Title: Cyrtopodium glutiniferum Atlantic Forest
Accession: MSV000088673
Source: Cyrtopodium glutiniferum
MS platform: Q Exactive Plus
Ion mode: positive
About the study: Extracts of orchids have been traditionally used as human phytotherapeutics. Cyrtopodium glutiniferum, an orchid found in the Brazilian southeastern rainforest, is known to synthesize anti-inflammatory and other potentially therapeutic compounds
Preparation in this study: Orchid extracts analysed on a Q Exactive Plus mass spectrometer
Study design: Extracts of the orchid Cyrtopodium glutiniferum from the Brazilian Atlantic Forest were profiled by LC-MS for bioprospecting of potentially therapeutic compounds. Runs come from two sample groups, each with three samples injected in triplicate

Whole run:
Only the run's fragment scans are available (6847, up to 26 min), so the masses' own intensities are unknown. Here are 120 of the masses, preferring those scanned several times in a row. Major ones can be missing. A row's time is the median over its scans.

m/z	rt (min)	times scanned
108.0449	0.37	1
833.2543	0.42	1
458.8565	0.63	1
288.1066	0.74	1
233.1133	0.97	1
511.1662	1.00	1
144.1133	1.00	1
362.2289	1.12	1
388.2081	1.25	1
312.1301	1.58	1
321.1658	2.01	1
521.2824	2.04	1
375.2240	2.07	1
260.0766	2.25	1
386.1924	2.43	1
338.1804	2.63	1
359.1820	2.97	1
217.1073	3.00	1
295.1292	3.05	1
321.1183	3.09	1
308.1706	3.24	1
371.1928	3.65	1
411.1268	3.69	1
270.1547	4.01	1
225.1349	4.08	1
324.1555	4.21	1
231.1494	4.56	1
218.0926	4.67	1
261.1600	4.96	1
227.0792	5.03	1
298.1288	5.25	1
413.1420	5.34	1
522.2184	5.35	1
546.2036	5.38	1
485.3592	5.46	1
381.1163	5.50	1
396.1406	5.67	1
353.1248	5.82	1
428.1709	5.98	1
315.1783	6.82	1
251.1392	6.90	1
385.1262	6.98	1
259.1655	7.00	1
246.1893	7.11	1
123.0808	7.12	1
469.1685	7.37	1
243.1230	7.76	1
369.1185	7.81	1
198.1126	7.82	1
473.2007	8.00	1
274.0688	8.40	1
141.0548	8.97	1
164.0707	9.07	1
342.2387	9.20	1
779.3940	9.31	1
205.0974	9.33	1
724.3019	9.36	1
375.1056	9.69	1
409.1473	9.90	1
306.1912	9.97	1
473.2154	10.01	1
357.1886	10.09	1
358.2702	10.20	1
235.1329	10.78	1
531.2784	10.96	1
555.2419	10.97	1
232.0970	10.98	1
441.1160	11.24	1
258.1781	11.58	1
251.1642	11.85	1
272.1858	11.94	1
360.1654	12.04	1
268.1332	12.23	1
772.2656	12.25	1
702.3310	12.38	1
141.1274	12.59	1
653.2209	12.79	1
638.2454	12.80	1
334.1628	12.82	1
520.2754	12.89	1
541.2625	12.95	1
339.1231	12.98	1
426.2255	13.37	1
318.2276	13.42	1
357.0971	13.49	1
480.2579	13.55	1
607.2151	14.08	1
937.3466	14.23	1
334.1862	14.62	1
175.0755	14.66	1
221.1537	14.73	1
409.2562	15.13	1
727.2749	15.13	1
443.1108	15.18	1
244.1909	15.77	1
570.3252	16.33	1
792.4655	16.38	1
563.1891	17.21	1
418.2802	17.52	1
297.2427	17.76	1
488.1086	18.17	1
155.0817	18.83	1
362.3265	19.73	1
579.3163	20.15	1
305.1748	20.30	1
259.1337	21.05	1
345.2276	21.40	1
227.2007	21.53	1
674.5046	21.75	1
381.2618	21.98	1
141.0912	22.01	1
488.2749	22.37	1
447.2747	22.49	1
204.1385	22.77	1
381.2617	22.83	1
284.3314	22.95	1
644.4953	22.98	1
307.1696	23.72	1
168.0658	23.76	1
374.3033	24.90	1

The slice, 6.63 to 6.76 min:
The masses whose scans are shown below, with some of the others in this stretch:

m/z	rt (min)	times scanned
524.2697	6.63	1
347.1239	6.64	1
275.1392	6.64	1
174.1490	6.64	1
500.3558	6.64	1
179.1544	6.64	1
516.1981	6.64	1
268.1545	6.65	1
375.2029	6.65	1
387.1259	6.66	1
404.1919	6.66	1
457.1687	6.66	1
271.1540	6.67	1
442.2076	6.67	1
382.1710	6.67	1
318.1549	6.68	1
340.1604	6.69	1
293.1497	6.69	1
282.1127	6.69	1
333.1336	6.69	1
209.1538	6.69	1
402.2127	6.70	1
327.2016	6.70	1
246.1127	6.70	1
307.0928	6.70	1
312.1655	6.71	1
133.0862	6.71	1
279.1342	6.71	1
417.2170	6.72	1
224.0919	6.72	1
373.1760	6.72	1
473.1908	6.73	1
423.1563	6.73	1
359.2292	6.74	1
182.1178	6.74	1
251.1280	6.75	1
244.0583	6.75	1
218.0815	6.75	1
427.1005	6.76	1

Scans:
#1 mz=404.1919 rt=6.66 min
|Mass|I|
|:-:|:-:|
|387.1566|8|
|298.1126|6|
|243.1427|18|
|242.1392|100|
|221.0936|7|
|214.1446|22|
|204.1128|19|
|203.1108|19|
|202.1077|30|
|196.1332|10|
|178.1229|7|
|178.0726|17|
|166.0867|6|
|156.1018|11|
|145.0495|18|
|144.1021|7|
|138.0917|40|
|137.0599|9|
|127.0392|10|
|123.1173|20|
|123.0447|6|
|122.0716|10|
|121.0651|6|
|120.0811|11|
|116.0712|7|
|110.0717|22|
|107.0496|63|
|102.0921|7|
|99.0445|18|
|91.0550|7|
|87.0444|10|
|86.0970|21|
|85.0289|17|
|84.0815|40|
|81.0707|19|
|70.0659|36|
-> The ion is C18H30NO9+.
Peaks: 242.1392 C12H20NO4+; 214.1446 C11H20NO3+; 202.1077 C9H16NO4+; 196.1332 C11H18NO2+; 178.1229 C11H16NO+; 178.0726 C6H12NO5+; 166.0867 C9H12NO2+; 156.1018 C8H14NO2+; 145.0495 C6H9O4+; 144.1021 C7H14NO2+; 138.0917 C8H12NO+; 137.0599 C8H9O2+; 127.0392 C6H7O3+; 123.1173 C9H15+; 123.0447 C7H7O2+; 121.0651 C8H9O+; 120.0811 C8H10N+; 116.0712 C5H10NO2+; 107.0496 C7H7O+; 102.0921 C5H12NO+; 99.0445 C5H7O2+; 91.0550 C7H7+; 87.0444 C4H7O2+; 86.0970 C5H12N+; 85.0289 C4H5O2+; 84.0815 C5H10N+; 81.0707 C6H9+; 70.0659 C4H8N+

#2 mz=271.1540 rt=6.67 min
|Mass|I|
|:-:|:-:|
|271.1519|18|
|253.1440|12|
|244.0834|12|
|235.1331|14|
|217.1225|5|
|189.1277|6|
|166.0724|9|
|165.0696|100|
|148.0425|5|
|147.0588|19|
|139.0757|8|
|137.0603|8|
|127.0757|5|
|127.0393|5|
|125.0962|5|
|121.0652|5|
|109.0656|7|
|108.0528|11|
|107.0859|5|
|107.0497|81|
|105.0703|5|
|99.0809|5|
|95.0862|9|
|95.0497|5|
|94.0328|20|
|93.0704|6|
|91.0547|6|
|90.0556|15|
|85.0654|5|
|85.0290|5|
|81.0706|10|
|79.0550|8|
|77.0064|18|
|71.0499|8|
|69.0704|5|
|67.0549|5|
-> Tentative composition C14H23O5+. This scan alone may not settle the call. Much of the strong signal is not assigned to this ion.

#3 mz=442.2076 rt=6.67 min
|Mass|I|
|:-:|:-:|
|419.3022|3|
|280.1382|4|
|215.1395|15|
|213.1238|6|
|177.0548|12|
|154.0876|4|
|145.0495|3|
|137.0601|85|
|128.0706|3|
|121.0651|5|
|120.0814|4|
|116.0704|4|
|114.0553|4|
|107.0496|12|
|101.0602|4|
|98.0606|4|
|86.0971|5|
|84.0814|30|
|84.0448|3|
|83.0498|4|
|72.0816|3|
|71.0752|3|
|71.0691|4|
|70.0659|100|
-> Tentative composition C21H32NO9+.
Peaks: 177.0548 C10H9O3+; 137.0601 C8H9O2+; 121.0651 C8H9O+; 120.0814 C8H10N+; 116.0704 C5H10NO2+; 114.0553 C5H8NO2+; 107.0496 C7H7O+; 101.0602 C5H9O2+; 86.0971 C5H12N+; 84.0814 C5H10N+; 83.0498 C5H7O+; 70.0659 C4H8N+

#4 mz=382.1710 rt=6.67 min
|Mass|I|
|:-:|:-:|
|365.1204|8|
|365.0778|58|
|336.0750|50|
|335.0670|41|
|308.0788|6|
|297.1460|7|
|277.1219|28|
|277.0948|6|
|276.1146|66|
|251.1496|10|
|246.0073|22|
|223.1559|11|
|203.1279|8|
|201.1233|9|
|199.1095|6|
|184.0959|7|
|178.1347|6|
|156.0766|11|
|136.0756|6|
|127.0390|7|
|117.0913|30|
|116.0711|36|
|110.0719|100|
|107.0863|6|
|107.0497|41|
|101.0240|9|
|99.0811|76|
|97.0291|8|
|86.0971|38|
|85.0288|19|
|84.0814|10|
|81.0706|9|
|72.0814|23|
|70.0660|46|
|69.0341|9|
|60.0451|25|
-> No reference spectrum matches. Formula: undetermined. By mass alone: 127.0390 C6H7O3+, 117.0913 C6H13O2+, 116.0711 C5H10NO2+, 110.0719 C5H8N3+, 107.0863 C8H11+, 107.0497 C7H7O+, 101.0240 C4H5O3+, 99.0811 C6H11O+, 97.0291 C5H5O2+, 86.0971 C5H12N+, 85.0288 C4H5O2+, 84.0814 C5H10N+, 81.0706 C6H9+, 72.0814 C4H10N+, 69.0341 C4H5O+, 60.0451 C2H6NO+. Commonly read as 110.0719 (histidine immonium), 86.0971 (leucine or isoleucine immonium), though other structures fit.

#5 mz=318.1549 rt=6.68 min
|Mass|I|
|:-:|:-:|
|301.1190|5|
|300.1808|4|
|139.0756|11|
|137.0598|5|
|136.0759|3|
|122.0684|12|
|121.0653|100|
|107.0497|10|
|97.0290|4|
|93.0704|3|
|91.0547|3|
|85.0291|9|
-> Likely formula C14H20O7 ([M+NH4]+, ion C14H24NO7+).
Peaks: 139.0756 C8H11O2+; 137.0598 C8H9O2+; 121.0653 C8H9O+; 107.0497 C7H7O+; 85.0291 C4H5O2+

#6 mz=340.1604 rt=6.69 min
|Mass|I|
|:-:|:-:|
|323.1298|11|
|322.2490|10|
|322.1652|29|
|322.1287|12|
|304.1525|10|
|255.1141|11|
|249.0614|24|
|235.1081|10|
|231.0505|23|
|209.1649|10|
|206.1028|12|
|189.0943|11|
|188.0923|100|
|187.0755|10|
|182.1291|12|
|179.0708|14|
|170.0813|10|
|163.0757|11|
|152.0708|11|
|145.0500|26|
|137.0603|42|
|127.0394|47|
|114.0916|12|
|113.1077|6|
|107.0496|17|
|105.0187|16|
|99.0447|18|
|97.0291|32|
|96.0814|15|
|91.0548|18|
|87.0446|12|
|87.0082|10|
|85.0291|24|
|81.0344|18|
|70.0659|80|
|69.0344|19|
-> The ion is C13H26NO9+.
Peaks: 206.1028 C8H16NO5+; 188.0923 C8H14NO4+; 187.0755 C12H11O2+; 179.0708 C10H11O3+; 170.0813 C8H12NO3+; 163.0757 C10H11O2+; 152.0708 C8H10NO2+; 145.0500 C6H9O4+; 137.0603 C8H9O2+; 127.0394 C6H7O3+; 107.0496 C7H7O+; 105.0187 C3H5O4+; 99.0447 C5H7O2+; 97.0291 C5H5O2+; 91.0548 C7H7+; 87.0446 C4H7O2+; 87.0082 C3H3O3+; 85.0291 C4H5O2+; 81.0344 C5H5O+; 69.0344 C4H5O+

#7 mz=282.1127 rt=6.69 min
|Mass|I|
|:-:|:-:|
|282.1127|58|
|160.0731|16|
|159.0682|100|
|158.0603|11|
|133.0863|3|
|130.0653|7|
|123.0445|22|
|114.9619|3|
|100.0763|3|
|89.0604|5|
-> Likely formula C17H15NO3 ([M+H]+, ion C17H16NO3+).
Peaks: 282.1127 C17H16NO3+ (precursor); 159.0682 C10H9NO+•; 158.0603 C10H8NO+; 130.0653 C9H8N+; 123.0445 C7H7O2+

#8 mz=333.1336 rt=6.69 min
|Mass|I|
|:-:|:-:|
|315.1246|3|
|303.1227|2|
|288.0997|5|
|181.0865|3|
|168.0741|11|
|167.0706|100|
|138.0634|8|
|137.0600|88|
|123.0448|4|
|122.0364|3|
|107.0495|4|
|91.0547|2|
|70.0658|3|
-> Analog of Epiafzelechin Trimethyl Ether (COc1ccc(C2Oc3cc(OC)cc(OC)c3CC2O)cc1); mass difference +15.9949, +O. Ion C18H21O6+, neutral C18H20O6. Treat the relationship as a lead only.
Peaks: 181.0865 C10H13O3+; 167.0706 C9H11O3+; 137.0600 C8H9O2+; 123.0448 C7H7O2+; 107.0495 C7H7O+; 91.0547 C7H7+

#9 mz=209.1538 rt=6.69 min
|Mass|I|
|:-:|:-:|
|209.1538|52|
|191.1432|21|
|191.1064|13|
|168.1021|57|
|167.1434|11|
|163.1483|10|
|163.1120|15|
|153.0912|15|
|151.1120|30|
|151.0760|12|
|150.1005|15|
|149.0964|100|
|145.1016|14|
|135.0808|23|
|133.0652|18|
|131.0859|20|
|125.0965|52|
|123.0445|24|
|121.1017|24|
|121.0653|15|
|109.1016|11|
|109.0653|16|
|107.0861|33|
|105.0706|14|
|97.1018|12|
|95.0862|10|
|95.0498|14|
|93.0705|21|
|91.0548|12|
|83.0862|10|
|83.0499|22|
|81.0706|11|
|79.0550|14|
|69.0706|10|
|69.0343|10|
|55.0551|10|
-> The ion is C13H21O2+.
Candidates for C13H20O2 [M+H]+, with the chance of each: CC(=O)C=CC12OC1(C)CCCC2(C)C: 0.19; Theaspirone, CC1=CC(=O)CC(C)(C)C12CCC(C)O2: 0.03; something else: 0.78
Peaks: 209.1538 C13H21O2+ (precursor); 191.1432 C13H19O+ loss of H2O; 167.1434 C11H19O+ loss of C2H2O; 163.1483 C12H19+ loss of CH2O2; 163.1120 C11H15O+ loss of C2H6O; 153.0912 C9H13O2+ loss of C4H8; 151.1120 C10H15O+ loss of C3H6O; 151.0760 C9H11O2+ loss of C4H10; 149.0964 C10H13O+ loss of C3H8O; 145.1016 C11H13+; 135.0808 C9H11O+ loss of C4H10O; 131.0859 C10H11+; 125.0965 C8H13O+ loss of C5H8O; 123.0445 C7H7O2+ loss of C6H14; 121.1017 C9H13+ loss of C4H8O2; 121.0653 C8H9O+ loss of C5H12O; 109.1016 C8H13+; 109.0653 C7H9O+; 107.0861 C8H11+; 105.0706 C8H9+; 97.1018 C7H13+; 95.0862 C7H11+; 95.0498 C6H7O+; 93.0705 C7H9+; 91.0548 C7H7+; 83.0862 C6H11+; 83.0499 C5H7O+; 81.0706 C6H9+; 79.0550 C6H7+; 69.0706 C5H9+; 69.0343 C4H5O+; 55.0551 C4H7+

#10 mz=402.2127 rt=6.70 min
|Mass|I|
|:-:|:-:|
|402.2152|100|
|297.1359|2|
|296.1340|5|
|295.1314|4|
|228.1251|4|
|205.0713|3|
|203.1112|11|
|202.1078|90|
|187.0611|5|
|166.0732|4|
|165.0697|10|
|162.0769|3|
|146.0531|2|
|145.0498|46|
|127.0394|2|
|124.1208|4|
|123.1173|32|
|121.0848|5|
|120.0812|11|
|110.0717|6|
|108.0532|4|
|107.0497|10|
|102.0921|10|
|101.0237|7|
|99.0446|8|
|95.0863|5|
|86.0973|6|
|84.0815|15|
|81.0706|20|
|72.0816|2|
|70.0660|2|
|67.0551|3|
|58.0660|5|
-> Likely formula C19H31NO8 ([M+H]+, ion C19H32NO8+). Class: Carboxylic acids and derivatives.
Candidates for C19H31NO8 [M+H]+, with the chance of each: CC1(C)CC(OC(=O)CCC(=O)O)CC(C)(C)N1CCOC(=O)CCC(=O)O (in silico): 0.22; something else: 0.78
Peaks: 402.2152 C19H32NO8+ (precursor); 202.1078 C9H16NO4+; 187.0611 C8H11O5+; 165.0697 C13H9+; 145.0498 C6H9O4+; 123.1173 C9H15+; 120.0812 C8H10N+; 107.0497 C7H7O+; 102.0921 C5H12NO+; 101.0237 C4H5O3+; 99.0446 C5H7O2+; 95.0863 C7H11+; 86.0973 C5H12N+; 84.0815 C5H10N+; 81.0706 C6H9+; 58.0660 C3H8N+

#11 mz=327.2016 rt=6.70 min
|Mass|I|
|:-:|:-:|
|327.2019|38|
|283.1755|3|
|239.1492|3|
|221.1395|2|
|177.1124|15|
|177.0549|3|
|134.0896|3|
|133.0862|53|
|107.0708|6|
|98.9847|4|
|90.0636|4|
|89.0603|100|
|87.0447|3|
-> heptaethylene glycol, OCCOCCOCCOCCOCCOCCOCCO or a close isomer (C14H30O8, [M+H]+). Class: Organooxygen compounds.
Candidates for C14H30O8 [M+H]+, with the chance of each: heptaethylene glycol, OCCOCCOCCOCCOCCOCCOCCO: 0.49; something else: 0.51
Peaks: 327.2019 C14H31O8+ (precursor); 177.1124 C8H17O4+; 133.0862 C6H13O3+; 107.0708 C4H11O3+; 89.0603 C4H9O2+

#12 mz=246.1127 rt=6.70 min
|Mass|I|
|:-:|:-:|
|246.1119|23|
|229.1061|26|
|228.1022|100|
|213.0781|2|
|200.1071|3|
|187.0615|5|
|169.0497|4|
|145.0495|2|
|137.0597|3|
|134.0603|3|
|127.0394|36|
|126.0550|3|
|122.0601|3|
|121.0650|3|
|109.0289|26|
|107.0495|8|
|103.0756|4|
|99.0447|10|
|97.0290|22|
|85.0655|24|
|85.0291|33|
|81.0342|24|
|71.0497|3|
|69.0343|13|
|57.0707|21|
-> The ion is C14H16NO3+.
Peaks: 246.1119 C14H16NO3+ (precursor); 228.1022 C14H14NO2+ loss of H2O; 127.0394 C6H7O3+; 109.0289 C6H5O2+; 107.0495 C7H7O+; 99.0447 C5H7O2+; 97.0290 C5H5O2+; 85.0655 C5H9O+; 85.0291 C4H5O2+; 81.0342 C5H5O+; 69.0343 C4H5O+; 57.0707 C4H9+

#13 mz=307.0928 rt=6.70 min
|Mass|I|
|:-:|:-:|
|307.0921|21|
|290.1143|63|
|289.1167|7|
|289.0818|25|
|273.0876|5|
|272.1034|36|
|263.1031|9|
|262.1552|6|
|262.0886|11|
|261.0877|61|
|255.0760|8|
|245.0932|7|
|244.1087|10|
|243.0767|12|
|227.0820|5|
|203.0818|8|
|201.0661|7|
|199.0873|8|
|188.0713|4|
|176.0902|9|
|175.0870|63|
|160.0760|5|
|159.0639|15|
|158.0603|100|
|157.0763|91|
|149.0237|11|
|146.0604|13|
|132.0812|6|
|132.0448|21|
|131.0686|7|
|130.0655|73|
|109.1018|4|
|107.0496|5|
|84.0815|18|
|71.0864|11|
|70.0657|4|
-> Likely formula C14H14N2O6 ([M+H]+, ion C14H15N2O6+).
Peaks: 307.0921 C14H15N2O6+ (precursor); 263.1031 C13H15N2O4+ loss of CO2; 261.0877 C13H13N2O4+ loss of CH2O2; 245.0932 C13H13N2O3+ loss of CH2O3; 243.0767 C13H11N2O3+ loss of CH2O2 + H2O; 227.0820 C13H11N2O2+ loss of CH4O4; 203.0818 C11H11N2O2+; 201.0661 C11H9N2O2+; 199.0873 C12H11N2O+; 188.0713 C11H10NO2+; 175.0870 C10H11N2O+; 160.0760 C10H10NO+; 158.0603 C10H8NO+; 157.0763 C10H9N2+; 149.0237 C8H5O3+; 146.0604 C9H8NO+; 132.0812 C9H10N+; 132.0448 C8H6NO+; 130.0655 C9H8N+; 107.0496 C7H7O+; 84.0815 C5H10N+; 70.0657 C4H8N+

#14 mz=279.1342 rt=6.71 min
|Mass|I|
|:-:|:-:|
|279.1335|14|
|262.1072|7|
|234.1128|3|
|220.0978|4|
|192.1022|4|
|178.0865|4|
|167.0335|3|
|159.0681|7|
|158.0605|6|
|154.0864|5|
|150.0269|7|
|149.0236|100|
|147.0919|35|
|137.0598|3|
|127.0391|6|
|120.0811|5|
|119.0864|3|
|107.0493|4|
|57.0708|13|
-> Tentative composition C14H19N2O4+. This ion alone may not settle the call.
Peaks: 279.1335 C14H19N2O4+ (precursor); 192.1022 C11H14NO2+ loss of C3H5NO2; 178.0865 C10H12NO2+; 158.0605 C10H8NO+; 154.0864 C8H12NO2+; 149.0236 C8H5O3+; 147.0919 C9H11N2+; 127.0391 C6H7O3+; 120.0811 C8H10N+; 57.0708 C4H9+

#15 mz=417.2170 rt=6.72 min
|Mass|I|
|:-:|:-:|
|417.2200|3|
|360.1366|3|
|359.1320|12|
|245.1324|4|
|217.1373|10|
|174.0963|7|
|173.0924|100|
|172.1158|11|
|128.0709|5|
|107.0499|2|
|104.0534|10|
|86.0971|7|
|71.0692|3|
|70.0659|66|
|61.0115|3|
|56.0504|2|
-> Likely formula C18H32N4O5S ([M+H]+, ion C18H33N4O5S+). Class: Carboxylic acids and derivatives.
Candidates for C18H32N4O5S [M+H]+, with the chance of each: CSCCC(N)C(=O)NC(CC(C)C)C(=O)N1CCCC1C(=O)NCC(=O)O (in silico): 0.09; CCC(C)C(NC(=O)C(N)CCSC)C(=O)N1CCCC1C(=O)NCC(=O)O (in silico): 0.05; something else: 0.86
Peaks: 417.2200 C18H33N4O5S+ (precursor); 217.1373 C10H21N2OS+; 173.0924 C7H13N2O3+; 172.1158 C9H18NS+; 128.0709 C6H10NO2+; 104.0534 C4H10NS+; 86.0971 C5H12N+; 70.0659 C4H8N+

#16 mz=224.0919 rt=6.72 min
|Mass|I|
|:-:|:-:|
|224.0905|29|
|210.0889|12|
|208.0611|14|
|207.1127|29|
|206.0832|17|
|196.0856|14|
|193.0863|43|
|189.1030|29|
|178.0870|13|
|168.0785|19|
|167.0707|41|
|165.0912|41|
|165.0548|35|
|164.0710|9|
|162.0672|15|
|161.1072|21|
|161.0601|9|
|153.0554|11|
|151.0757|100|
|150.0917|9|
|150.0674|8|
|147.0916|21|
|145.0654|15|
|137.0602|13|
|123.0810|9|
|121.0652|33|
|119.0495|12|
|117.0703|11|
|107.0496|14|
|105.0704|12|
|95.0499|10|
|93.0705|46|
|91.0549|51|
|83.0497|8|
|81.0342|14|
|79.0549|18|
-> The ion is C11H14NO4+.
Peaks: 224.0905 C11H14NO4+ (precursor); 208.0611 C10H10NO4+ loss of CH4; 178.0870 C10H12NO2+ loss of CH2O2; 168.0785 C9H12O3+•; 167.0707 C9H11O3+ loss of C2H3NO; 165.0912 C10H13O2+ loss of CHNO2; 165.0548 C9H9O3+ loss of C2H5NO; 164.0710 C9H10NO2+ loss of C2H4O2; 162.0672 C10H10O2+•; 161.0601 C10H9O2+ loss of CH5NO2; 153.0554 C8H9O3+ loss of C3H5NO; 151.0757 C9H11O2+ loss of C2H3NO2; 150.0917 C9H12NO+ loss of C2H2O3; 145.0654 C10H9O+ loss of CH5NO3; 137.0602 C8H9O2+ loss of C3H5NO2; 123.0810 C8H11O+; 121.0652 C8H9O+; 119.0495 C8H7O+; 117.0703 C9H9+; 107.0496 C7H7O+; 105.0704 C8H9+; 95.0499 C6H7O+; 93.0705 C7H9+; 91.0549 C7H7+; 83.0497 C5H7O+; 81.0342 C5H5O+; 79.0549 C6H7+

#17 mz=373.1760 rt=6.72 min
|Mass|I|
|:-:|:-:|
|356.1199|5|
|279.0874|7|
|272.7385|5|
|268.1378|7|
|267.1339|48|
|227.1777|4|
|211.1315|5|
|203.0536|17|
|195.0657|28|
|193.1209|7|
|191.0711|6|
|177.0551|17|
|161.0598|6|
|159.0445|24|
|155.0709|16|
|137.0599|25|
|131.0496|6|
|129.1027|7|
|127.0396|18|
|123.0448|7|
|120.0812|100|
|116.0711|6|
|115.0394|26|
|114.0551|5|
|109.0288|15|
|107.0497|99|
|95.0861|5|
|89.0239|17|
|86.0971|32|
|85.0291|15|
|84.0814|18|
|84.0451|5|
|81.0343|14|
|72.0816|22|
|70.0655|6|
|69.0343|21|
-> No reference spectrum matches. Formula: undetermined. By mass alone: 155.0709 C8H11O3+, 129.1027 C6H13N2O+, 127.0396 C6H7O3+, 123.0448 C7H7O2+, 120.0812 C8H10N+, 116.0711 C5H10NO2+, 115.0394 C5H7O3+, 114.0551 C5H8NO2+, 109.0288 C6H5O2+, 107.0497 C7H7O+, 95.0861 C7H11+, 89.0239 C3H5O3+, 86.0971 C5H12N+, 85.0291 C4H5O2+, 84.0814 C5H10N+, 84.0451 C4H6NO+, 81.0343 C5H5O+, 72.0816 C4H10N+, 70.0655 C4H8N+. Commonly read as 120.0812 (phenylalanine immonium), 86.0971 (leucine or isoleucine immonium), 84.0814 (lysine or pipecolate immonium), though other structures fit.

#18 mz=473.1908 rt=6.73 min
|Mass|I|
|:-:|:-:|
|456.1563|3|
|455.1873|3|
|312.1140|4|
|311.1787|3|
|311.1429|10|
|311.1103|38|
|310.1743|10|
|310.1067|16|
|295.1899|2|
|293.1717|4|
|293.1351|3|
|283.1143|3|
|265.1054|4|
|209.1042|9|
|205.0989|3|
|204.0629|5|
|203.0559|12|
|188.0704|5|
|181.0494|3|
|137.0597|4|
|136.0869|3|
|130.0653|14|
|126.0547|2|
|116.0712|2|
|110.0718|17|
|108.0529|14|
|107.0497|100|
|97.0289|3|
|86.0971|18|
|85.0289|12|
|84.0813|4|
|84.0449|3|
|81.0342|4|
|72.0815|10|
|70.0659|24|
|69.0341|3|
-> Tentative composition C24H29N2O8+.
Peaks: 310.1067 C15H18O7+•; 203.0559 C8H11O6+; 137.0597 C8H9O2+; 130.0653 C9H8N+; 107.0497 C7H7O+; 86.0971 C5H12N+; 85.0289 C4H5O2+; 84.0813 C5H10N+; 72.0815 C4H10N+; 70.0659 C4H8N+

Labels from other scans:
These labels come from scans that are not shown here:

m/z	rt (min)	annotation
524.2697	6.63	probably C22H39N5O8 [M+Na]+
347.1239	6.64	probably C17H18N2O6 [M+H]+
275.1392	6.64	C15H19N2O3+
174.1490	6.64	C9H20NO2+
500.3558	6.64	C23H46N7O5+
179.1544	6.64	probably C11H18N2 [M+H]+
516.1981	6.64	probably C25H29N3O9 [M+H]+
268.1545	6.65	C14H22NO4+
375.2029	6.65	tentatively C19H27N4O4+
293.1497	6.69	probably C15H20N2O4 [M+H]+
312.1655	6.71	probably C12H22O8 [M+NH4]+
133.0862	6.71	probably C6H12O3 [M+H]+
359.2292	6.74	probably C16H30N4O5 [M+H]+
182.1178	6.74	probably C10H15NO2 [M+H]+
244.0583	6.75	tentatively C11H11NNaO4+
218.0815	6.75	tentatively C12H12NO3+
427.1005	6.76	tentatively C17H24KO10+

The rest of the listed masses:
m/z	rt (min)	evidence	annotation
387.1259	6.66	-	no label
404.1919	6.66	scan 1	C18H30NO9+
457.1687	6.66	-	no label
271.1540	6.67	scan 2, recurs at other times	tentatively C14H23O5+ (the spectrum may be mixed) (perhaps background, or a peak's tail)
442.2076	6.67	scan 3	tentatively C21H32NO9+
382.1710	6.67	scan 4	no label
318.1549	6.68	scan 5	probably C14H20O7 [M+NH4]+
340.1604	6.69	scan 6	C13H26NO9+
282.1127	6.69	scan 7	probably C17H15NO3 [M+H]+
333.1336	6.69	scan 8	C18H21O6+
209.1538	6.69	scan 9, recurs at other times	C13H21O2+ (perhaps background, or a peak's tail)
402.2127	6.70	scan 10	probably C19H31NO8 [M+H]+
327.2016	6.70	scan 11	heptaethylene glycol or an isomer, C14H30O8 [M+H]+, usually a lab contaminant
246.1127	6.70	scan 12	C14H16NO3+
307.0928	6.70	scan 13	probably C14H14N2O6 [M+H]+
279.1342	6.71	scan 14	tentatively C14H19N2O4+
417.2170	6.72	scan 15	probably C18H32N4O5S [M+H]+
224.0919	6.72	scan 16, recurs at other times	C11H14NO4+ (perhaps background, or a peak's tail)
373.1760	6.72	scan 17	no label
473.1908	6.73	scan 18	tentatively C24H29N2O8+
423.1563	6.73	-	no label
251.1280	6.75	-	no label